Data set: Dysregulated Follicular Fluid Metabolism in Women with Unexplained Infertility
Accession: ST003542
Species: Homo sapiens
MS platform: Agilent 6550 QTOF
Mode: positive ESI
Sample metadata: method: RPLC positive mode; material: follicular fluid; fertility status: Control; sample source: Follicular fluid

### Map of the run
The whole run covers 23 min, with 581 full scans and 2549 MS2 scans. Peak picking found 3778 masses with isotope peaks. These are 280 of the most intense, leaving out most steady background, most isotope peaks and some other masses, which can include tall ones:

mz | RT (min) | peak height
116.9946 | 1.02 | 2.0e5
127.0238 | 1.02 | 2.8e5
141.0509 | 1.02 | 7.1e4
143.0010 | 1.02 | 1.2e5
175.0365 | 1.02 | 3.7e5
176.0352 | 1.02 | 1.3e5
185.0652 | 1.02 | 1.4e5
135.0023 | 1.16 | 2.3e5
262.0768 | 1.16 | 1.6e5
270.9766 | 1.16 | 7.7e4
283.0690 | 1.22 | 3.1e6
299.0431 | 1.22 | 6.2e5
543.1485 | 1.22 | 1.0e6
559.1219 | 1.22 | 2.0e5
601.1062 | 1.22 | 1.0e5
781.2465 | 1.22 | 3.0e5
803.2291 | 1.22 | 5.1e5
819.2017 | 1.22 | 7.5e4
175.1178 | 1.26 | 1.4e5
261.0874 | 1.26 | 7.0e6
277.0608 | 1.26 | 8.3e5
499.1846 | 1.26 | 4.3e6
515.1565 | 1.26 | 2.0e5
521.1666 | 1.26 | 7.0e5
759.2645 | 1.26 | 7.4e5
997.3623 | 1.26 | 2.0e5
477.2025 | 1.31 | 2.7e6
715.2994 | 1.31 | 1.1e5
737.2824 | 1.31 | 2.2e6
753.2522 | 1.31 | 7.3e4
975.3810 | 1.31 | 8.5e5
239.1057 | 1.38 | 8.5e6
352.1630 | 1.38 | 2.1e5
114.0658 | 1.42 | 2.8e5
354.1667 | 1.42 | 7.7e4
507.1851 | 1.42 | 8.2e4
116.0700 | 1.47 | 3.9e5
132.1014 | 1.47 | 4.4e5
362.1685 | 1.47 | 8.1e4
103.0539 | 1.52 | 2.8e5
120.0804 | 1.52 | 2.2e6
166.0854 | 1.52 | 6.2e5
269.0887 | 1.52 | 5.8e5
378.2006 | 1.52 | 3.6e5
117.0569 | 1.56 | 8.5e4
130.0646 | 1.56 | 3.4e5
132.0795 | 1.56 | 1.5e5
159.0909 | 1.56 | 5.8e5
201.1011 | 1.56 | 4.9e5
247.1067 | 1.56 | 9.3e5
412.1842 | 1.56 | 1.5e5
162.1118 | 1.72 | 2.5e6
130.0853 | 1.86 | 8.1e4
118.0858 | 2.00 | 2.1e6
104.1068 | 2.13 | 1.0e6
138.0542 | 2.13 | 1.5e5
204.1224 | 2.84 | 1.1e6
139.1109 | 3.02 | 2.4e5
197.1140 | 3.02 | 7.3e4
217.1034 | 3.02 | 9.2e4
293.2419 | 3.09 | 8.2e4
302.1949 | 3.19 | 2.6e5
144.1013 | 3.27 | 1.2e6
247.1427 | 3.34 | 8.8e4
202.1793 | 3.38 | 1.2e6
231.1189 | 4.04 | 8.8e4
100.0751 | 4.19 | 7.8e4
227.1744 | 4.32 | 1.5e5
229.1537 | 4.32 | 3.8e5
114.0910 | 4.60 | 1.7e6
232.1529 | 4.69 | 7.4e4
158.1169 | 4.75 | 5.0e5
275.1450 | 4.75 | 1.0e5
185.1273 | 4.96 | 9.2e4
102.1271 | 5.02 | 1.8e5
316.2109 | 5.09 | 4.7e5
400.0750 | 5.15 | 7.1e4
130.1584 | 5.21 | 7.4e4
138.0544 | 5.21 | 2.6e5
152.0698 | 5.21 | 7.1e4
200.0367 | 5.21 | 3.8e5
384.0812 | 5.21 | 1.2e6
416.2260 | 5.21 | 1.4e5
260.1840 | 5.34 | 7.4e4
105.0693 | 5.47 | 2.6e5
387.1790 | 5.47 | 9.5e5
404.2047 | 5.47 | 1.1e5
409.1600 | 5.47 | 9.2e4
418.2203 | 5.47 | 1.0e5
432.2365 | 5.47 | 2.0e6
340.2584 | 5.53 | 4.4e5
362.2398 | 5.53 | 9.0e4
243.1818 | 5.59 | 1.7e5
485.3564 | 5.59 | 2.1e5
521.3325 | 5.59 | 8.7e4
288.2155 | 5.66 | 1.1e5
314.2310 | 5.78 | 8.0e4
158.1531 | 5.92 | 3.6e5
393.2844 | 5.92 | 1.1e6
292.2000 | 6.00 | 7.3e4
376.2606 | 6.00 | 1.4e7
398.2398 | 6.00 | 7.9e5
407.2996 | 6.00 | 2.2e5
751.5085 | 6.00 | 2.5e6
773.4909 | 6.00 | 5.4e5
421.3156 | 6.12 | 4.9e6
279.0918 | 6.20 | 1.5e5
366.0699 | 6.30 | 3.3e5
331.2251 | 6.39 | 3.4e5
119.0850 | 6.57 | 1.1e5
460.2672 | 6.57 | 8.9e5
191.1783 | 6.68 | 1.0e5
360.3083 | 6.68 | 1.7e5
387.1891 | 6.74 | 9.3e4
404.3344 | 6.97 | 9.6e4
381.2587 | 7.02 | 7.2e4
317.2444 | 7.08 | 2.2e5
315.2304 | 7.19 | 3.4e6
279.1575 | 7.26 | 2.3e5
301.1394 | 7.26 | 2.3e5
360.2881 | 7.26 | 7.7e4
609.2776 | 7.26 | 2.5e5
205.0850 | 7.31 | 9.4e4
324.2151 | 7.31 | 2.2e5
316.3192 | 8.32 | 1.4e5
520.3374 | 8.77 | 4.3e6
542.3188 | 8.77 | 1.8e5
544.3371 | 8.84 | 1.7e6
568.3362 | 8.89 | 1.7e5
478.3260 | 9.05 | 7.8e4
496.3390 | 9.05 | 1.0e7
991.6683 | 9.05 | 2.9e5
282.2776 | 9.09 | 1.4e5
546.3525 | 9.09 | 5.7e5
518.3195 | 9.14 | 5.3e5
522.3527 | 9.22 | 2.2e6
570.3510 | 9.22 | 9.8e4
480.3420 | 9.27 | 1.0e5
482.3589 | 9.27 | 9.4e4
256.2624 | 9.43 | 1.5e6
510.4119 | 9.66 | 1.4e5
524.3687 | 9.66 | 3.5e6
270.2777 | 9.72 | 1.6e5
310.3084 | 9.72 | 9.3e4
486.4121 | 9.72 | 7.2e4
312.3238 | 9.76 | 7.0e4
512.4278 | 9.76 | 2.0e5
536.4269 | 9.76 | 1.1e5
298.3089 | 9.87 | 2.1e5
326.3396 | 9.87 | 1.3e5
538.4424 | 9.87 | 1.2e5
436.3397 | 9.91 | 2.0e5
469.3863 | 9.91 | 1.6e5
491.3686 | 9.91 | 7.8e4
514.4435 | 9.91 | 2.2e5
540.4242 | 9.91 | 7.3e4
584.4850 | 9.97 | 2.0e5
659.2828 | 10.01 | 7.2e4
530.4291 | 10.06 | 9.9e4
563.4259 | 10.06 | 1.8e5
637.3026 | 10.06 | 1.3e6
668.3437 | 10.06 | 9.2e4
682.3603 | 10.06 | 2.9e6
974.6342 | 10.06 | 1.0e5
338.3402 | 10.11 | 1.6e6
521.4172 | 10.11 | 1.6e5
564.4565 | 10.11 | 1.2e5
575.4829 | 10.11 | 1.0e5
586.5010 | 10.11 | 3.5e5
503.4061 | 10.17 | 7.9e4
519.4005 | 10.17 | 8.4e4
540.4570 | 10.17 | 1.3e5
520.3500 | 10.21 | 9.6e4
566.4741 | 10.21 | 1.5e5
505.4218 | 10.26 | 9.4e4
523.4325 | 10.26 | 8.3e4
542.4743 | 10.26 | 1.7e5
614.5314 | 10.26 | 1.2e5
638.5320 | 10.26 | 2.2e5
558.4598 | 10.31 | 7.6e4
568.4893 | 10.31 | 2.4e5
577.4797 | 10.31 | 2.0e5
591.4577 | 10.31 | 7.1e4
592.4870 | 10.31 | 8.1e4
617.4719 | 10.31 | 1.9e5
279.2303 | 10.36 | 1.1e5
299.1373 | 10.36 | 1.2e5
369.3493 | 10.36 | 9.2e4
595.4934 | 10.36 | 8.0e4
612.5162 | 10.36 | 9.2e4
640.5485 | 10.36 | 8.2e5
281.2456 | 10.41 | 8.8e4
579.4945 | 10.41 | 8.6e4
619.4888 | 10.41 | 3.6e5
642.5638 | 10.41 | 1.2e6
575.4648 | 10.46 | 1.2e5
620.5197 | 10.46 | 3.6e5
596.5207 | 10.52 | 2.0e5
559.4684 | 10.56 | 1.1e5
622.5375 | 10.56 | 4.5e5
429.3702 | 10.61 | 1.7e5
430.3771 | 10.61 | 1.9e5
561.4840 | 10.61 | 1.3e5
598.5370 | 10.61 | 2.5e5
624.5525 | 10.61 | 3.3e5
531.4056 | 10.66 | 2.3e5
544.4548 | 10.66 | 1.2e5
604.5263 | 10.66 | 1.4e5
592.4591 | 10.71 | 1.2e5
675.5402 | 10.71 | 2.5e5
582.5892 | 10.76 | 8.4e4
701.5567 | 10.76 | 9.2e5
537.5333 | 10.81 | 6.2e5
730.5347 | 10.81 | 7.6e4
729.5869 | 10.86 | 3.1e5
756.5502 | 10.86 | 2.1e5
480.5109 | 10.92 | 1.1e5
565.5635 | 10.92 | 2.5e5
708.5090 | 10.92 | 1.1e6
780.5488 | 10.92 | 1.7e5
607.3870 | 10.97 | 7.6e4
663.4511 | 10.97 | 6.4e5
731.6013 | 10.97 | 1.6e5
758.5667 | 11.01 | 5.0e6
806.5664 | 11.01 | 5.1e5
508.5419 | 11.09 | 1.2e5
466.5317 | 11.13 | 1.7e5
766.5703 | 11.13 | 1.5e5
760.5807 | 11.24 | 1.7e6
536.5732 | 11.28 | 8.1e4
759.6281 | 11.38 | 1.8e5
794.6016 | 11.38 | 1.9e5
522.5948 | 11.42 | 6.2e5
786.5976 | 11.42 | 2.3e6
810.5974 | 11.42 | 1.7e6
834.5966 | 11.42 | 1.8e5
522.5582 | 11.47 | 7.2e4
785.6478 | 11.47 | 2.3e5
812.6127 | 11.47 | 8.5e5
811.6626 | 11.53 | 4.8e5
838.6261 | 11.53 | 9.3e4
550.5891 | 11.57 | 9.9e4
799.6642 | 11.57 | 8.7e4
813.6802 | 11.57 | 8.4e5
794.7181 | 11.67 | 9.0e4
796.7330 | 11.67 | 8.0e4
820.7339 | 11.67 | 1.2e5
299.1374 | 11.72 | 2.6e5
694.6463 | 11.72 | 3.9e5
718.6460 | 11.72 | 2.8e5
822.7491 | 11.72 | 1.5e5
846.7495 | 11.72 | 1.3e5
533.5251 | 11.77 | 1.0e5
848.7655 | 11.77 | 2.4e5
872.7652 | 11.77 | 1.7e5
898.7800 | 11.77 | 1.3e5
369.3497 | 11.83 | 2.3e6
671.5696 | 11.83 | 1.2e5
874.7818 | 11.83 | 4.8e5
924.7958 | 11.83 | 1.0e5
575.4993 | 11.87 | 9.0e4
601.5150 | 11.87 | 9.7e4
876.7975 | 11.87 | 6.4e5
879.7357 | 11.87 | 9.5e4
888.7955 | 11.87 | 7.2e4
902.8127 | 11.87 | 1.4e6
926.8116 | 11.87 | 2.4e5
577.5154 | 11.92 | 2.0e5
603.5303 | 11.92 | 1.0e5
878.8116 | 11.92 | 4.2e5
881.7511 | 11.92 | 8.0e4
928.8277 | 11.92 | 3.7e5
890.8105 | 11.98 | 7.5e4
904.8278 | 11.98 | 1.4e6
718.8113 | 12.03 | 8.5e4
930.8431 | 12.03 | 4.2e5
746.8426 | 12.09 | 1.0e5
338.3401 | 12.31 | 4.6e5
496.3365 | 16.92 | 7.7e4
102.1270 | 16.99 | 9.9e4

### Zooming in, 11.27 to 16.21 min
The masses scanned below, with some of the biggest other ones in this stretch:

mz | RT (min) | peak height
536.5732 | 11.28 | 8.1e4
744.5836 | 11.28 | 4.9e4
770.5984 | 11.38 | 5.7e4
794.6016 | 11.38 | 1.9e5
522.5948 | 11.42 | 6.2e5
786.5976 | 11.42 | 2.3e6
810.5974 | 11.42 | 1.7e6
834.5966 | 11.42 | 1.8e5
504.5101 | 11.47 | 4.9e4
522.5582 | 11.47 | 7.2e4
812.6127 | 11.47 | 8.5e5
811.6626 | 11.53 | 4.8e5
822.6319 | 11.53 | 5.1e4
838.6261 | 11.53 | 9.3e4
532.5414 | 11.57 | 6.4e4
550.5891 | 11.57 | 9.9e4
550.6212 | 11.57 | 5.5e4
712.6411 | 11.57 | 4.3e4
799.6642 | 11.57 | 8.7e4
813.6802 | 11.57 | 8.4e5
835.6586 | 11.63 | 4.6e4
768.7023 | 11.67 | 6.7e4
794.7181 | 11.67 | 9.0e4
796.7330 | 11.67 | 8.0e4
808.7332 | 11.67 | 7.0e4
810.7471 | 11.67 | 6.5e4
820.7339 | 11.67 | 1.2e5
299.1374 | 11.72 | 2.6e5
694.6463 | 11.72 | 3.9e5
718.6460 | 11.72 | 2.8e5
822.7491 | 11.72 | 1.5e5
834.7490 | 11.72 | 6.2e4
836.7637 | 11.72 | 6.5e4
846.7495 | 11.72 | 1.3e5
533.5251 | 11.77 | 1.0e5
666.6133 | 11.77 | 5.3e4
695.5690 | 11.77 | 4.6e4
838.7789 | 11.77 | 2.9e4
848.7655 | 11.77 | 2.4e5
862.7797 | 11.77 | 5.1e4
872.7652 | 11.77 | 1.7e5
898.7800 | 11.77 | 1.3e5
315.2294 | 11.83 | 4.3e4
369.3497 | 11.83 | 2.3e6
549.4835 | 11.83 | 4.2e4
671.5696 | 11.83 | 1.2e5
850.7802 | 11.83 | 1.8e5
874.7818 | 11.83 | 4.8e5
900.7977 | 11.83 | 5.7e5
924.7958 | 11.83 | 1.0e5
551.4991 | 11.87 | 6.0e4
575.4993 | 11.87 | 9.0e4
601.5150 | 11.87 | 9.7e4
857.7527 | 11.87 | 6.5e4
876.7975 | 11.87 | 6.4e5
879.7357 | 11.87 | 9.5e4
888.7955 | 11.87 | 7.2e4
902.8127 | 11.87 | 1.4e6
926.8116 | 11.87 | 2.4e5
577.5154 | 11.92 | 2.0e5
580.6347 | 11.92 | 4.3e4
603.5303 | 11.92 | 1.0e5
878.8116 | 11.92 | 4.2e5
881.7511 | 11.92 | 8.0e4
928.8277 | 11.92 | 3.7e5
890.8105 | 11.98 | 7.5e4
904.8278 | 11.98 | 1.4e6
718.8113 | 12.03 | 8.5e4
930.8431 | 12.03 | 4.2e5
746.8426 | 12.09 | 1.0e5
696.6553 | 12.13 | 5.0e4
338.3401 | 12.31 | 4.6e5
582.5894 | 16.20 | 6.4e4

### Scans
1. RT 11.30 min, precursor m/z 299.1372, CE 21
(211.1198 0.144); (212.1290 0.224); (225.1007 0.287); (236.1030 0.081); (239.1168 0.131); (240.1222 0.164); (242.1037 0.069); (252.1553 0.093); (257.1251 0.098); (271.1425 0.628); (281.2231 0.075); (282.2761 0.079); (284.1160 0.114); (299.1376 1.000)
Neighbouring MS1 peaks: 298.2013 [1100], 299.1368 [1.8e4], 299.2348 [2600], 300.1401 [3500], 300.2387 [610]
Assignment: Likely formula C17H18N2O3 ([M+H]+, ion C17H19N2O3+).
Peak formulas, by exact mass: 212.1290: C14H16N2+•; 225.1007: C14H13N2O+; 239.1168: C15H15N2O+; 242.1037: C14H14N2O2+•; 271.1425: C16H19N2O2+; 299.1376: precursor

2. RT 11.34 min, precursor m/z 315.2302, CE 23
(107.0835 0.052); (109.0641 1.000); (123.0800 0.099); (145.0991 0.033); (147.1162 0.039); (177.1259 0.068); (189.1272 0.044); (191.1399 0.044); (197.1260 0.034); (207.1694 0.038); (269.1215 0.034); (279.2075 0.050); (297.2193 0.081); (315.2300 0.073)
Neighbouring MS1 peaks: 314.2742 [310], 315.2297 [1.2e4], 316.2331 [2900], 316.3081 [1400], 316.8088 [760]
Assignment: [M+H]+ of C21H30O2; a weak lead is progesterone, CC(=O)C1CCC2C3CCC4=CC(=O)CCC4(C)C3CCC12C or something close to it. This spectrum alone may not be enough to confirm it.
Candidates for C21H30O2 [M+H]+, with the chance of each: 43% progesterone, CC(=O)C1CCC2C3CCC4=CC(=O)CCC4(C)C3CCC12C; 6% C=C1CCC(O)CC1=CC=C1CCCC2(C)C(C(C)=O)CCC12; 5% CC(=O)C1CCC2C1CCC1(C)C2CCC2=CC(=O)CCC21C; 3% CC(C)C12CCC3C(CCC4=CC(=O)CCC43C)C1CCC2=O; 43% not listed
Peak formulas, by exact mass: 109.0641: C7H9O+; 123.0800: C8H11O+; 177.1259: C12H17O+; 279.2075: C21H27+; 297.2193: C21H29O+; 315.2300: precursor

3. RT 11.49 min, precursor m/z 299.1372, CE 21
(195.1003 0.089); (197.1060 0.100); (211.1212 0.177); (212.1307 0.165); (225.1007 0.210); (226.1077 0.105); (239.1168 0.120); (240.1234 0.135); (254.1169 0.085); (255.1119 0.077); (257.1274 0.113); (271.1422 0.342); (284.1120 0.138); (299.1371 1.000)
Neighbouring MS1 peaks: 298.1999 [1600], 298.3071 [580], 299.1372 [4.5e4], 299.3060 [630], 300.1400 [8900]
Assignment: Likely formula C17H18N2O3 ([M+H]+, ion C17H19N2O3+).
Peak formulas, by exact mass: 195.1003: C11H15O3+; 197.1060: C13H13N2+; 211.1212: C14H15N2+; 225.1007: C14H13N2O+; 226.1077: C14H14N2O+•; 239.1168: C15H15N2O+; 240.1234: C15H16N2O+•; 271.1422: C16H19N2O2+; 299.1371: precursor

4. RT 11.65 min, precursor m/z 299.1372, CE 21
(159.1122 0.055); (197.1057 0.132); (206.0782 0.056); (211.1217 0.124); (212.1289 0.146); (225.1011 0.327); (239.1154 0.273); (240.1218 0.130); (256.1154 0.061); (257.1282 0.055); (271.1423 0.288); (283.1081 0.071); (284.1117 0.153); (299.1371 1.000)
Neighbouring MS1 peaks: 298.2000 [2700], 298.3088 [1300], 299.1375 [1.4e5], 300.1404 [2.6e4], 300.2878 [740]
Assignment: Likely formula C17H18N2O3 ([M+H]+, ion C17H19N2O3+).
Peak formulas, by exact mass: 197.1057: C13H13N2+; 211.1217: C14H15N2+; 212.1289: C14H16N2+•; 225.1011: C14H13N2O+; 239.1154: C15H15N2O+; 271.1423: C16H19N2O2+; 299.1371: precursor

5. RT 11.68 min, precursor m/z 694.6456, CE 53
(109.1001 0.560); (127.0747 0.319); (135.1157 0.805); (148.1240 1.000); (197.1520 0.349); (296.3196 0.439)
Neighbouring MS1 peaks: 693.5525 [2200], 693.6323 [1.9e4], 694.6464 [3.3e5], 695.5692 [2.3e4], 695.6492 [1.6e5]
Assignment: Ion formula probably C47H84NO2+.
Candidates for C47H80O2 [M+NH4]+, with the chance of each: 20% CCCCCC=CCC=CCC=CCCCCC(=O)OC1CCC2(C)C(CCC3C2CCC2(C)C(C(C)CCC(CC)C(C)C)CCC32)C1; 8% CCCCCCC=CC=CCCCCCCCC(=O)OC1CCC2(C)C(=CCC3C2CCC2(C)C(C(C)CCC(CC)C(C)C)CCC32)C1; 72% not listed
Peak formulas, by exact mass: 109.1001: C8H13+; 127.0747: C7H11O2+; 135.1157: C10H15+; 148.1240: C11H16+•; 197.1520: C12H21O2+

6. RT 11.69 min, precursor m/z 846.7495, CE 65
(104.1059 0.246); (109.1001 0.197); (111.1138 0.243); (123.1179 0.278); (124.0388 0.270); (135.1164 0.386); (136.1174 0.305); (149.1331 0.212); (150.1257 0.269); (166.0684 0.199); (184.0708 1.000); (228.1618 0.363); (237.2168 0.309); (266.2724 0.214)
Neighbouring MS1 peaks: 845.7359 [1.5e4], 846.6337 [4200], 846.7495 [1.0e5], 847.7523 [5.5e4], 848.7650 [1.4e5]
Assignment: Low-mass fragments fit 109.1001 C8H13+, 104.1059 C5H14NO+. Possible markers: 104.1059 (choline).

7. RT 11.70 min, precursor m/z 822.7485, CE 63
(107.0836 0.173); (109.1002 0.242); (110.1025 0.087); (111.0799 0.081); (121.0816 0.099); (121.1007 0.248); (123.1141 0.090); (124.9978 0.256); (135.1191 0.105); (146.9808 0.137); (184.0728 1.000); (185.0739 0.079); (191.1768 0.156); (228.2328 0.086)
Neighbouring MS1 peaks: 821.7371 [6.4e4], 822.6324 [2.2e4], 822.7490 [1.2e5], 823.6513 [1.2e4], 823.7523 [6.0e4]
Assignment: Low-mass fragments fit 111.0799 C7H11O+, 109.1002 C8H13+.

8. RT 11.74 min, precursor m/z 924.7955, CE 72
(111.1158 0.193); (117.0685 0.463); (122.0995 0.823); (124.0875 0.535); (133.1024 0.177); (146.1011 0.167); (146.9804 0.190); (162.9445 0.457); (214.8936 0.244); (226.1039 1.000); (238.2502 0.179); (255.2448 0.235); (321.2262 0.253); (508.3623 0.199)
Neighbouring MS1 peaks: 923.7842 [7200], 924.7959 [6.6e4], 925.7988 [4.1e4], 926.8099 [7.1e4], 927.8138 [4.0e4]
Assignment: Ion formula probably C59H106NO6+. This scan alone may not settle the call. Much of the strong signal is not assigned to this ion.

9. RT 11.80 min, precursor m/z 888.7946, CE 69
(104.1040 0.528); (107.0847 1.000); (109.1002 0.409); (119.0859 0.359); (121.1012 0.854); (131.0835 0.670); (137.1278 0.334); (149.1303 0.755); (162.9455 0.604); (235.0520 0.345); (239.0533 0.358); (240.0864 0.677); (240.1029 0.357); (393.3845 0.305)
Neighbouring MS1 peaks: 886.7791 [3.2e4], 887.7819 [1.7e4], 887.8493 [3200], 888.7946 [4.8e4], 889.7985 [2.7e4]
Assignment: Low-mass fragments fit 109.1002 C8H13+, 107.0847 C8H11+.

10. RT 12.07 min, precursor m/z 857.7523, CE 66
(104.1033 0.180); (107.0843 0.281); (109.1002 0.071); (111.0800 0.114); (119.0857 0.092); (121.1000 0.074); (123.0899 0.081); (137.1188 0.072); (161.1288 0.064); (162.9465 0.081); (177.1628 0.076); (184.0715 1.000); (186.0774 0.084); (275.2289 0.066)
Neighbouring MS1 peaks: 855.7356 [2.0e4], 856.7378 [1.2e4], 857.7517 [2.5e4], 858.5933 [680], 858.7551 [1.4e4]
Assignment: Low-mass fragments fit 121.1000 C9H13+, 111.0800 C7H11O+, 109.1002 C8H13+, 107.0843 C8H11+.

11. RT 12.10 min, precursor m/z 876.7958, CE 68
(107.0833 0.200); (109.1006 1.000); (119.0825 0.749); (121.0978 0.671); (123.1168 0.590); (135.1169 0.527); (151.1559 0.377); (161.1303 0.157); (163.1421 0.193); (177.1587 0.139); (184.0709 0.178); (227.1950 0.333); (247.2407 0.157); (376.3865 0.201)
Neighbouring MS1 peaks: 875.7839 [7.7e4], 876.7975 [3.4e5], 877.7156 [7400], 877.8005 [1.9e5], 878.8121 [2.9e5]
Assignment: Ion formula C55H106NO6+; adduct and structure open. This scan alone may not settle the call. Much of the strong signal is not assigned to this ion.

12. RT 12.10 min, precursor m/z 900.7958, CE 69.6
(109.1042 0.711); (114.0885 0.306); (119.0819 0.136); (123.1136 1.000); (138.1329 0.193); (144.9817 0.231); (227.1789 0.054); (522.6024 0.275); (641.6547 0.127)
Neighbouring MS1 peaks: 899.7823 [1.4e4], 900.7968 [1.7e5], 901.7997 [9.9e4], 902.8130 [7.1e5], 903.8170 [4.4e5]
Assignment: Ion formula probably C57H106NO6+. Much of the strong signal is not assigned to this ion.

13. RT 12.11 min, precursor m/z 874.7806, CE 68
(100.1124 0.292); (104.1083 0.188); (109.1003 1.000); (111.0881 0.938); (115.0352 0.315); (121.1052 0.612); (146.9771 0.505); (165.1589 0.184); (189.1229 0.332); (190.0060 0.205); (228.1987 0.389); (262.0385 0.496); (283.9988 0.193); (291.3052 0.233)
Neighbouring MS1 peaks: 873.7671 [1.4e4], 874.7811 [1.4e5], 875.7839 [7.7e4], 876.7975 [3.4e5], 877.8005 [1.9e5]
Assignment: Ion formula probably C55H104NO6+. Much of the strong signal is not assigned to this ion.

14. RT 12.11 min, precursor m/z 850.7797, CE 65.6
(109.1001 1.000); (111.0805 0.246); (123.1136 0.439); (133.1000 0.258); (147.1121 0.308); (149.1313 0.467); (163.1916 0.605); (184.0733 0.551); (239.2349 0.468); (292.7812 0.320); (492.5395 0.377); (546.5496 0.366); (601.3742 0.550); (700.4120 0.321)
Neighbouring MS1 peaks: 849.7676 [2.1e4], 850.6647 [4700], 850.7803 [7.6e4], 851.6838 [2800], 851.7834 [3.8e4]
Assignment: Low-mass fragments fit 149.1313 C11H17+, 133.1000 C10H13+, 109.1001 C8H13+.

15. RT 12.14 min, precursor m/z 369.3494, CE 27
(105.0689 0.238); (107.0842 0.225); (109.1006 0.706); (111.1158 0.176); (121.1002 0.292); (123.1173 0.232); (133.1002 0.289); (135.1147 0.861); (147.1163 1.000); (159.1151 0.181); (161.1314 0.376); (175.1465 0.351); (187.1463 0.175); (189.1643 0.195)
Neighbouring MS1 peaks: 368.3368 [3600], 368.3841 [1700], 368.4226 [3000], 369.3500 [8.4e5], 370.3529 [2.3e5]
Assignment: Likely formula C27H48O2 ([M+H-2H2O]+, ion C27H45+). Class: Steroids and steroid derivatives.
Candidates for C27H48O2 [M+H-2H2O]+, with the chance of each: 13% 5-beta-cholestan-3-beta,6-beta-diol, CC(C)CCCC(C)C1CCC2C3CC(O)C4CC(O)CCC4(C)C3CCC12C; 6% CC(C)CCCC(C)C1CCC2C3CCC4CC(O)CC(O)C4(C)C3CCC12C; 5% 5beta-cholestane-3alpha,7alpha-diol, CC(C)CCCC(C)C1CCC2C3C(O)CC4CC(O)CCC4(C)C3CCC12C; 5% 5alpha-Hydroxycholesterol, CC(C)CCCC(C)C1CCC2C3CCC4(O)CC(O)CCC4(C)C3CCC12C; 71% not listed
Peak formulas, by exact mass: 105.0689: C8H9+; 107.0842: C8H11+; 109.1006: C8H13+; 111.1158: C8H15+; 121.1002: C9H13+; 133.1002: C10H13+; 147.1163: C11H15+; 159.1151: C12H15+; 161.1314: C12H17+; 175.1465: C13H19+; 187.1463: C14H19+

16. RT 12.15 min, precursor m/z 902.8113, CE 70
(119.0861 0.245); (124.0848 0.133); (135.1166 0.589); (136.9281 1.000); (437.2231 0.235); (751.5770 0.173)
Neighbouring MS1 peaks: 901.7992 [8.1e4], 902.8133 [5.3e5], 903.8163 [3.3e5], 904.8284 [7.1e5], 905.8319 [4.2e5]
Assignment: Ion formula C57H108NO6+; adduct and structure open. This scan alone may not settle the call. Much of the strong signal is not assigned to this ion.

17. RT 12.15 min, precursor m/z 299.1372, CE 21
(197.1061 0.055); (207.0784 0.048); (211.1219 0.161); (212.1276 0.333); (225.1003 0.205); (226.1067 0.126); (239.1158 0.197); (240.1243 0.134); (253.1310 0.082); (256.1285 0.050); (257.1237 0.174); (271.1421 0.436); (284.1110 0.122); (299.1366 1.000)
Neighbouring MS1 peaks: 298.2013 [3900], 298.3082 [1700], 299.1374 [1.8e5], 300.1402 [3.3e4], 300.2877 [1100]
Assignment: Likely formula C17H18N2O3 ([M+H]+, ion C17H19N2O3+). This scan alone may not settle the call.
Peak formulas, by exact mass: 197.1061: C13H13N2+; 207.0784: C15H11O+; 211.1219: C14H15N2+; 225.1003: C14H13N2O+; 239.1158: C15H15N2O+; 240.1243: C15H16N2O+•; 253.1310: C16H17N2O+; 271.1421: C16H19N2O2+; 299.1366: precursor

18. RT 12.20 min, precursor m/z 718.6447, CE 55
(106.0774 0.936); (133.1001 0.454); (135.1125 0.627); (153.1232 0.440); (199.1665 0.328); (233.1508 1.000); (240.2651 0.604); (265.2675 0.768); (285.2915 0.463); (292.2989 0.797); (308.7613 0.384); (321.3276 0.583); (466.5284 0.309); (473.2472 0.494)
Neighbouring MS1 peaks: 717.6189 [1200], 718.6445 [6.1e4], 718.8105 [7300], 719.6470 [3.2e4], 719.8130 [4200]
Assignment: Ion formula probably C49H84NO2+. This scan alone may not settle the call.

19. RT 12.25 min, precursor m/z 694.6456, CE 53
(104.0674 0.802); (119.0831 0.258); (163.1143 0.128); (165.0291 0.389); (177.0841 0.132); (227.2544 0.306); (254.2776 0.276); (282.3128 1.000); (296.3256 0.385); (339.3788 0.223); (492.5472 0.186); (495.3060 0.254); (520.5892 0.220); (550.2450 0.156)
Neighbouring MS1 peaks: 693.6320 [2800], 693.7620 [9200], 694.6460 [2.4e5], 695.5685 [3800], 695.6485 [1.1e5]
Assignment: Ion formula probably C47H84NO2+. This scan alone may not settle the call. Much of the strong signal is not assigned to this ion.

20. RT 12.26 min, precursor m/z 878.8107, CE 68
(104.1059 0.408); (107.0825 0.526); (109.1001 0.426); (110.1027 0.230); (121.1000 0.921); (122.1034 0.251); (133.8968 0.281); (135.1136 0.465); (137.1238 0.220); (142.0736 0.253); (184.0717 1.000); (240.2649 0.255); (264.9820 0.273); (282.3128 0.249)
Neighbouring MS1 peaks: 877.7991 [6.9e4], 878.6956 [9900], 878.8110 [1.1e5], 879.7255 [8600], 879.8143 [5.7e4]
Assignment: Low-mass fragments fit 121.1000 C9H13+, 109.1001 C8H13+, 104.1059 C5H14NO+. Possible markers: 104.1059 (choline).

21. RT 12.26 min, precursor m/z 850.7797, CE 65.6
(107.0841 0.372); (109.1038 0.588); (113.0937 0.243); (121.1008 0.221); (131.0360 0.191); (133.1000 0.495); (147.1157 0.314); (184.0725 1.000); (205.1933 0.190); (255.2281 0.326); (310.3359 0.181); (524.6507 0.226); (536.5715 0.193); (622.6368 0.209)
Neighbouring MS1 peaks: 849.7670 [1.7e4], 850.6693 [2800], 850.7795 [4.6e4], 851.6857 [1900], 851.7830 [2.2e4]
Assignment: Low-mass fragments fit 147.1157 C11H15+, 133.1000 C10H13+.

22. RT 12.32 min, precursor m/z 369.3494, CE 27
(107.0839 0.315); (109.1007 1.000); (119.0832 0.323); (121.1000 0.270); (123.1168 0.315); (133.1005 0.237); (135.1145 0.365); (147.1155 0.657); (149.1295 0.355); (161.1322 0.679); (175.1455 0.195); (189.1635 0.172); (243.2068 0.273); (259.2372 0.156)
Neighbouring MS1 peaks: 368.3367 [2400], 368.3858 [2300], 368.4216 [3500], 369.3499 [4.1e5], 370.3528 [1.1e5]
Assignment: Ion formula C27H45+; adduct and structure open. This scan alone may not settle the call.
Peak formulas, by exact mass: 107.0839: C8H11+; 109.1007: C8H13+; 121.1000: C9H13+; 123.1168: C9H15+; 133.1005: C10H13+; 147.1155: C11H15+

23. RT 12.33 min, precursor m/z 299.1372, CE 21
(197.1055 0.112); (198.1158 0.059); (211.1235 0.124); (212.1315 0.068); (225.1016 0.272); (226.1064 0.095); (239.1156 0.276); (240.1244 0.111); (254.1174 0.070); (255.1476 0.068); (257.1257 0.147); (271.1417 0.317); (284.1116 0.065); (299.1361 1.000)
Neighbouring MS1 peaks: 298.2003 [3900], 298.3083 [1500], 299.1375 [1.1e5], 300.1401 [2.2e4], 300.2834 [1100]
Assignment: Ion formula C17H19N2O3+; adduct and structure open. This scan alone may not settle the call.

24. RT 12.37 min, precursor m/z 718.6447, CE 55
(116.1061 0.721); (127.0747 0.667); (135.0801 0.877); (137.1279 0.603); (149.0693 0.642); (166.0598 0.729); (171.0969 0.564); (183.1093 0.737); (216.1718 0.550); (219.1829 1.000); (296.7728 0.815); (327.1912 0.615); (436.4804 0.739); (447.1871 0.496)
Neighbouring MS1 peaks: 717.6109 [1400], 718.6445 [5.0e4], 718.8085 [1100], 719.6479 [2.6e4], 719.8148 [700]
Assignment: Ion formula probably C49H84NO2+. This scan alone may not settle the call. Much of the strong signal is not assigned to this ion.

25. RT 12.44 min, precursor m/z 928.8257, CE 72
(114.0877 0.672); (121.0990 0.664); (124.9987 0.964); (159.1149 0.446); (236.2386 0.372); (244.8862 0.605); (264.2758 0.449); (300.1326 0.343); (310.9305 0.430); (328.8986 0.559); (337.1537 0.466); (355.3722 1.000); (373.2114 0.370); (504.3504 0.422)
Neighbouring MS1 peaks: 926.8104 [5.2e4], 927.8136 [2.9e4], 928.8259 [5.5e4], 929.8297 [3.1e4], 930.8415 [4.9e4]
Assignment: Ion formula C59H110NO6+; adduct and structure open. This scan alone may not settle the call. Much of the strong signal is not assigned to this ion.

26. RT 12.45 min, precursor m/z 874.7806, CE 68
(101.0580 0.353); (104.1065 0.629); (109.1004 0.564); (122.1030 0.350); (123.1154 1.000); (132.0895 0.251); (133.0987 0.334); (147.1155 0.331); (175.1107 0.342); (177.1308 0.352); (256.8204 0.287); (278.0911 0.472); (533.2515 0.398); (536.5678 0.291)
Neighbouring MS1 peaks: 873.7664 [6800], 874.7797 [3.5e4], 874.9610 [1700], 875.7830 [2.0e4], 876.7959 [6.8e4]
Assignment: Ion formula C55H104NO6+; adduct and structure open.

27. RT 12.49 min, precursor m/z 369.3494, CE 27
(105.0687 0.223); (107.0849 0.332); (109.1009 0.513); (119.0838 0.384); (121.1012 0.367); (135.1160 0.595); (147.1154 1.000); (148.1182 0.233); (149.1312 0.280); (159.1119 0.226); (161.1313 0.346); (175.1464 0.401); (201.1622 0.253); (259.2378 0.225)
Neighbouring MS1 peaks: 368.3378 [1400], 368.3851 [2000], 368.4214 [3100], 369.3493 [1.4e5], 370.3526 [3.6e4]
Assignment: [M+H-2H2O]+ of C27H48O2; a weak lead is 5-beta-cholestan-3-beta,6-beta-diol, CC(C)CCCC(C)C1CCC2C3CC(O)C4CC(O)CCC4(C)C3CCC12C or something close to it. Class: Steroids and steroid derivatives.
Peak formulas, by exact mass: 105.0687: C8H9+; 107.0849: C8H11+; 109.1009: C8H13+; 119.0838: C9H11+; 121.1012: C9H13+; 135.1160: C10H15+; 147.1154: C11H15+; 149.1312: C11H17+; 161.1313: C12H17+; 175.1464: C13H19+; 201.1622: C15H21+

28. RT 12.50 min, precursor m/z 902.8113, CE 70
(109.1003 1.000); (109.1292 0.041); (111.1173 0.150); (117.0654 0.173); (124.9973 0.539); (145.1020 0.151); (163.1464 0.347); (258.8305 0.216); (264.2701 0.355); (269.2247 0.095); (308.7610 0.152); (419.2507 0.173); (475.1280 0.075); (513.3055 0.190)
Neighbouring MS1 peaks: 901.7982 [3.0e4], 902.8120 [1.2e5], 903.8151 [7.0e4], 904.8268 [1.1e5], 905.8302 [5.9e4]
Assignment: Likely formula C57H104O6 ([M+NH4]+, ion C57H108NO6+).

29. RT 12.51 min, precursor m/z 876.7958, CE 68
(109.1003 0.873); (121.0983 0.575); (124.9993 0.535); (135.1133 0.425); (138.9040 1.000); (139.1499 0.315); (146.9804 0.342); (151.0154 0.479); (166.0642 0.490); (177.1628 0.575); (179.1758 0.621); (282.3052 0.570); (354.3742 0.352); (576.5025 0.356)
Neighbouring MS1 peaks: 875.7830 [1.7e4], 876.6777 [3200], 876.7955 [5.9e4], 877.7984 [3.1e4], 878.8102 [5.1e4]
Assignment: Ion formula probably C55H106NO6+. This scan alone may not settle the call. Much of the strong signal is not assigned to this ion.

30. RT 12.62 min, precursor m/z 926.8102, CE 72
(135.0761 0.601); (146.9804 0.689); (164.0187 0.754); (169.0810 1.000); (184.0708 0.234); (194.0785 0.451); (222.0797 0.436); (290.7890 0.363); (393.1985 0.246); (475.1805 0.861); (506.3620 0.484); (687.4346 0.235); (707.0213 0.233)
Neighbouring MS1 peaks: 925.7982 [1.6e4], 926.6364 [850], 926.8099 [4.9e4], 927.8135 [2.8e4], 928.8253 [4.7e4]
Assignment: Ion formula probably C59H108NO6+. This scan alone may not settle the call.

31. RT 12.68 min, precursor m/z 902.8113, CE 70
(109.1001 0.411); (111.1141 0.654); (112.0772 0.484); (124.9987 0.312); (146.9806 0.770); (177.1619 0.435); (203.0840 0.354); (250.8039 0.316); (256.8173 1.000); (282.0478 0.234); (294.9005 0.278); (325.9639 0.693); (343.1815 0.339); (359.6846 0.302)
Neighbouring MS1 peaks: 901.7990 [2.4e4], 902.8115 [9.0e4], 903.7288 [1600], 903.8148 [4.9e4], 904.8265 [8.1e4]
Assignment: Ion formula probably C57H108NO6+. This scan alone may not settle the call. Much of the strong signal is not assigned to this ion.

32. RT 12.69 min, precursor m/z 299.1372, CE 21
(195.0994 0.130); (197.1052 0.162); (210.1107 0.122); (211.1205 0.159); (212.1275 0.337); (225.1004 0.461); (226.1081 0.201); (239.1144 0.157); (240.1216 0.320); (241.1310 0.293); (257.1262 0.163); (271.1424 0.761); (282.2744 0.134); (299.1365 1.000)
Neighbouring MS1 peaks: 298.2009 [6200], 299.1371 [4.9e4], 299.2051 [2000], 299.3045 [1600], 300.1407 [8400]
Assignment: Likely formula C17H18N2O3 ([M+H]+, ion C17H19N2O3+). This scan alone may not settle the call.
Peak formulas, by exact mass: 195.0994: C11H15O3+; 197.1052: C13H13N2+; 210.1107: C11H16NO3+; 211.1205: C14H15N2+; 225.1004: C14H13N2O+; 226.1081: C14H14N2O+•; 241.1310: C15H17N2O+; 257.1262: C15H17N2O2+; 271.1424: C16H19N2O2+; 299.1365: precursor

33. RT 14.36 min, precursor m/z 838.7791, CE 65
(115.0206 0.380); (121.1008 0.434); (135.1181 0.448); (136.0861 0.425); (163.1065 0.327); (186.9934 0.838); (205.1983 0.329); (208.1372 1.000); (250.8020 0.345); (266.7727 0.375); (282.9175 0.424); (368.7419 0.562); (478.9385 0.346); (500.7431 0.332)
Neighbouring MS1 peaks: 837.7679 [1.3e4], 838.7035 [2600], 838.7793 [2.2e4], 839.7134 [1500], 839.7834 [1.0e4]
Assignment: Low-mass fragments fit 163.1065 C6H15N2O3+, 136.0861 C7H10N3+.

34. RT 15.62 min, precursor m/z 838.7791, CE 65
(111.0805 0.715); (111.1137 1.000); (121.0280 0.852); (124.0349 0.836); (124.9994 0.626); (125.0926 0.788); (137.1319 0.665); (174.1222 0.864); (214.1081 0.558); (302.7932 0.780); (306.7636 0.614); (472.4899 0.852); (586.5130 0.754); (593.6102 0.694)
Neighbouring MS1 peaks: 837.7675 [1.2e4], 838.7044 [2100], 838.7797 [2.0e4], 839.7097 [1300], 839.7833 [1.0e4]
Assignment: Low-mass fragments fit 174.1222 C7H16N3O2+.

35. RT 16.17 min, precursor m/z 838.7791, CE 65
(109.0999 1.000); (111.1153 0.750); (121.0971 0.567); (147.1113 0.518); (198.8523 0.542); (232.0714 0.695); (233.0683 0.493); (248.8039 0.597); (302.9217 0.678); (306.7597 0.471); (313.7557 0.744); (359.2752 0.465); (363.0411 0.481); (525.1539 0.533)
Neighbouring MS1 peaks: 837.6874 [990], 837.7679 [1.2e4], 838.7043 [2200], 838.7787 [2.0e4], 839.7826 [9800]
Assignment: Low-mass fragments fit 147.1113 C6H15N2O2+, 109.0999 C8H13+.

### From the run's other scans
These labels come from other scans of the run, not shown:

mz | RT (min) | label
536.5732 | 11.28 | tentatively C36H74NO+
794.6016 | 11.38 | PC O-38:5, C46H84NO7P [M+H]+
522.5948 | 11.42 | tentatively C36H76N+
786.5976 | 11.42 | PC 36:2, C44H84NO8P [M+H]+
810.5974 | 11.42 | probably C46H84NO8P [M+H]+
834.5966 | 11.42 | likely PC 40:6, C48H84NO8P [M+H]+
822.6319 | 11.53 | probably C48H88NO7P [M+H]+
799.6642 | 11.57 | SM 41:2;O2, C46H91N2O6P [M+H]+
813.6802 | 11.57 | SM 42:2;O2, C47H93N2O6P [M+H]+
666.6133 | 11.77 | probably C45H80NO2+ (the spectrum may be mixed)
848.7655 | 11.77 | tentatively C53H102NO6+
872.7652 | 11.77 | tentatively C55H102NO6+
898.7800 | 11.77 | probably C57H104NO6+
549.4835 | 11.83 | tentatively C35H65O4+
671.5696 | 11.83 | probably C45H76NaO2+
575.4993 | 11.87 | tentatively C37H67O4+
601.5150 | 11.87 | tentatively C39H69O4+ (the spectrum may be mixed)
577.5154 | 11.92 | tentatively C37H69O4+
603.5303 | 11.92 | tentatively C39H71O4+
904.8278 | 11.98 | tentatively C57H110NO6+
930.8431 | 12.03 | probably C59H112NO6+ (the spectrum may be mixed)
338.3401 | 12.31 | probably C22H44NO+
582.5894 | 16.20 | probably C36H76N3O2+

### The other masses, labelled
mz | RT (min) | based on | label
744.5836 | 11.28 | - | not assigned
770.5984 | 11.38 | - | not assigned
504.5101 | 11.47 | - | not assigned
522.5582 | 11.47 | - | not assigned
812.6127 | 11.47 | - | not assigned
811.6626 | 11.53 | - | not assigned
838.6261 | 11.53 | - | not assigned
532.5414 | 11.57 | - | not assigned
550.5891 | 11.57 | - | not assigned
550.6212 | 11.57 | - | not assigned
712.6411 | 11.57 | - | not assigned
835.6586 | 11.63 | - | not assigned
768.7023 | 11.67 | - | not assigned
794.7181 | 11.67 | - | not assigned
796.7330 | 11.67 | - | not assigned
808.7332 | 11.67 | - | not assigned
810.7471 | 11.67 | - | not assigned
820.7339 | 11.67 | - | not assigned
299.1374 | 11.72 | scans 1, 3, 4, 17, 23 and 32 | probably C17H18N2O3 [M+H]+
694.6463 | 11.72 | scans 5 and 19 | tentatively C47H84NO2+
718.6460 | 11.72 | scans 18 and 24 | tentatively C49H84NO2+
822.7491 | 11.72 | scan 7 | not assigned
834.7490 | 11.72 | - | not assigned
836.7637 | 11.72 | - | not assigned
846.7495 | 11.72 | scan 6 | not assigned
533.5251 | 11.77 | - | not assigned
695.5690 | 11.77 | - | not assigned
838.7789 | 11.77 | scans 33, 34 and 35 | not assigned
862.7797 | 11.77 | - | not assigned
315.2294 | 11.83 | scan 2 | tentatively progesterone or an isomer, C21H30O2 [M+H]+
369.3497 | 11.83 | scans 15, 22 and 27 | tentatively 5-beta-cholestan-3-beta,6-beta-diol or an isomer, C27H48O2 [M+H-2H2O]+
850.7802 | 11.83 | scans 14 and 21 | not assigned
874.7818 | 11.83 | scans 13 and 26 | tentatively C55H104NO6+ (the spectrum may be mixed)
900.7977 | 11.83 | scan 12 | tentatively C57H106NO6+ (the spectrum may be mixed)
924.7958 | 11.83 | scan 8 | tentatively C59H106NO6+ (the spectrum may be mixed)
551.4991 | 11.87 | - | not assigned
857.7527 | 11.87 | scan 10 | not assigned
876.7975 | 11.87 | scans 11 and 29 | probably C55H106NO6+ (the spectrum may be mixed)
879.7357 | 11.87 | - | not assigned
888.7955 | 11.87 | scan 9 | not assigned
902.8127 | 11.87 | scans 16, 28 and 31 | probably C57H104O6 [M+NH4]+
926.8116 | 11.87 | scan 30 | tentatively C59H108NO6+
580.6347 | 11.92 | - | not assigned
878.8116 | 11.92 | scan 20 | not assigned
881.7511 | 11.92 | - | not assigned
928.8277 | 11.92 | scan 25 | probably C59H110NO6+ (the spectrum may be mixed)
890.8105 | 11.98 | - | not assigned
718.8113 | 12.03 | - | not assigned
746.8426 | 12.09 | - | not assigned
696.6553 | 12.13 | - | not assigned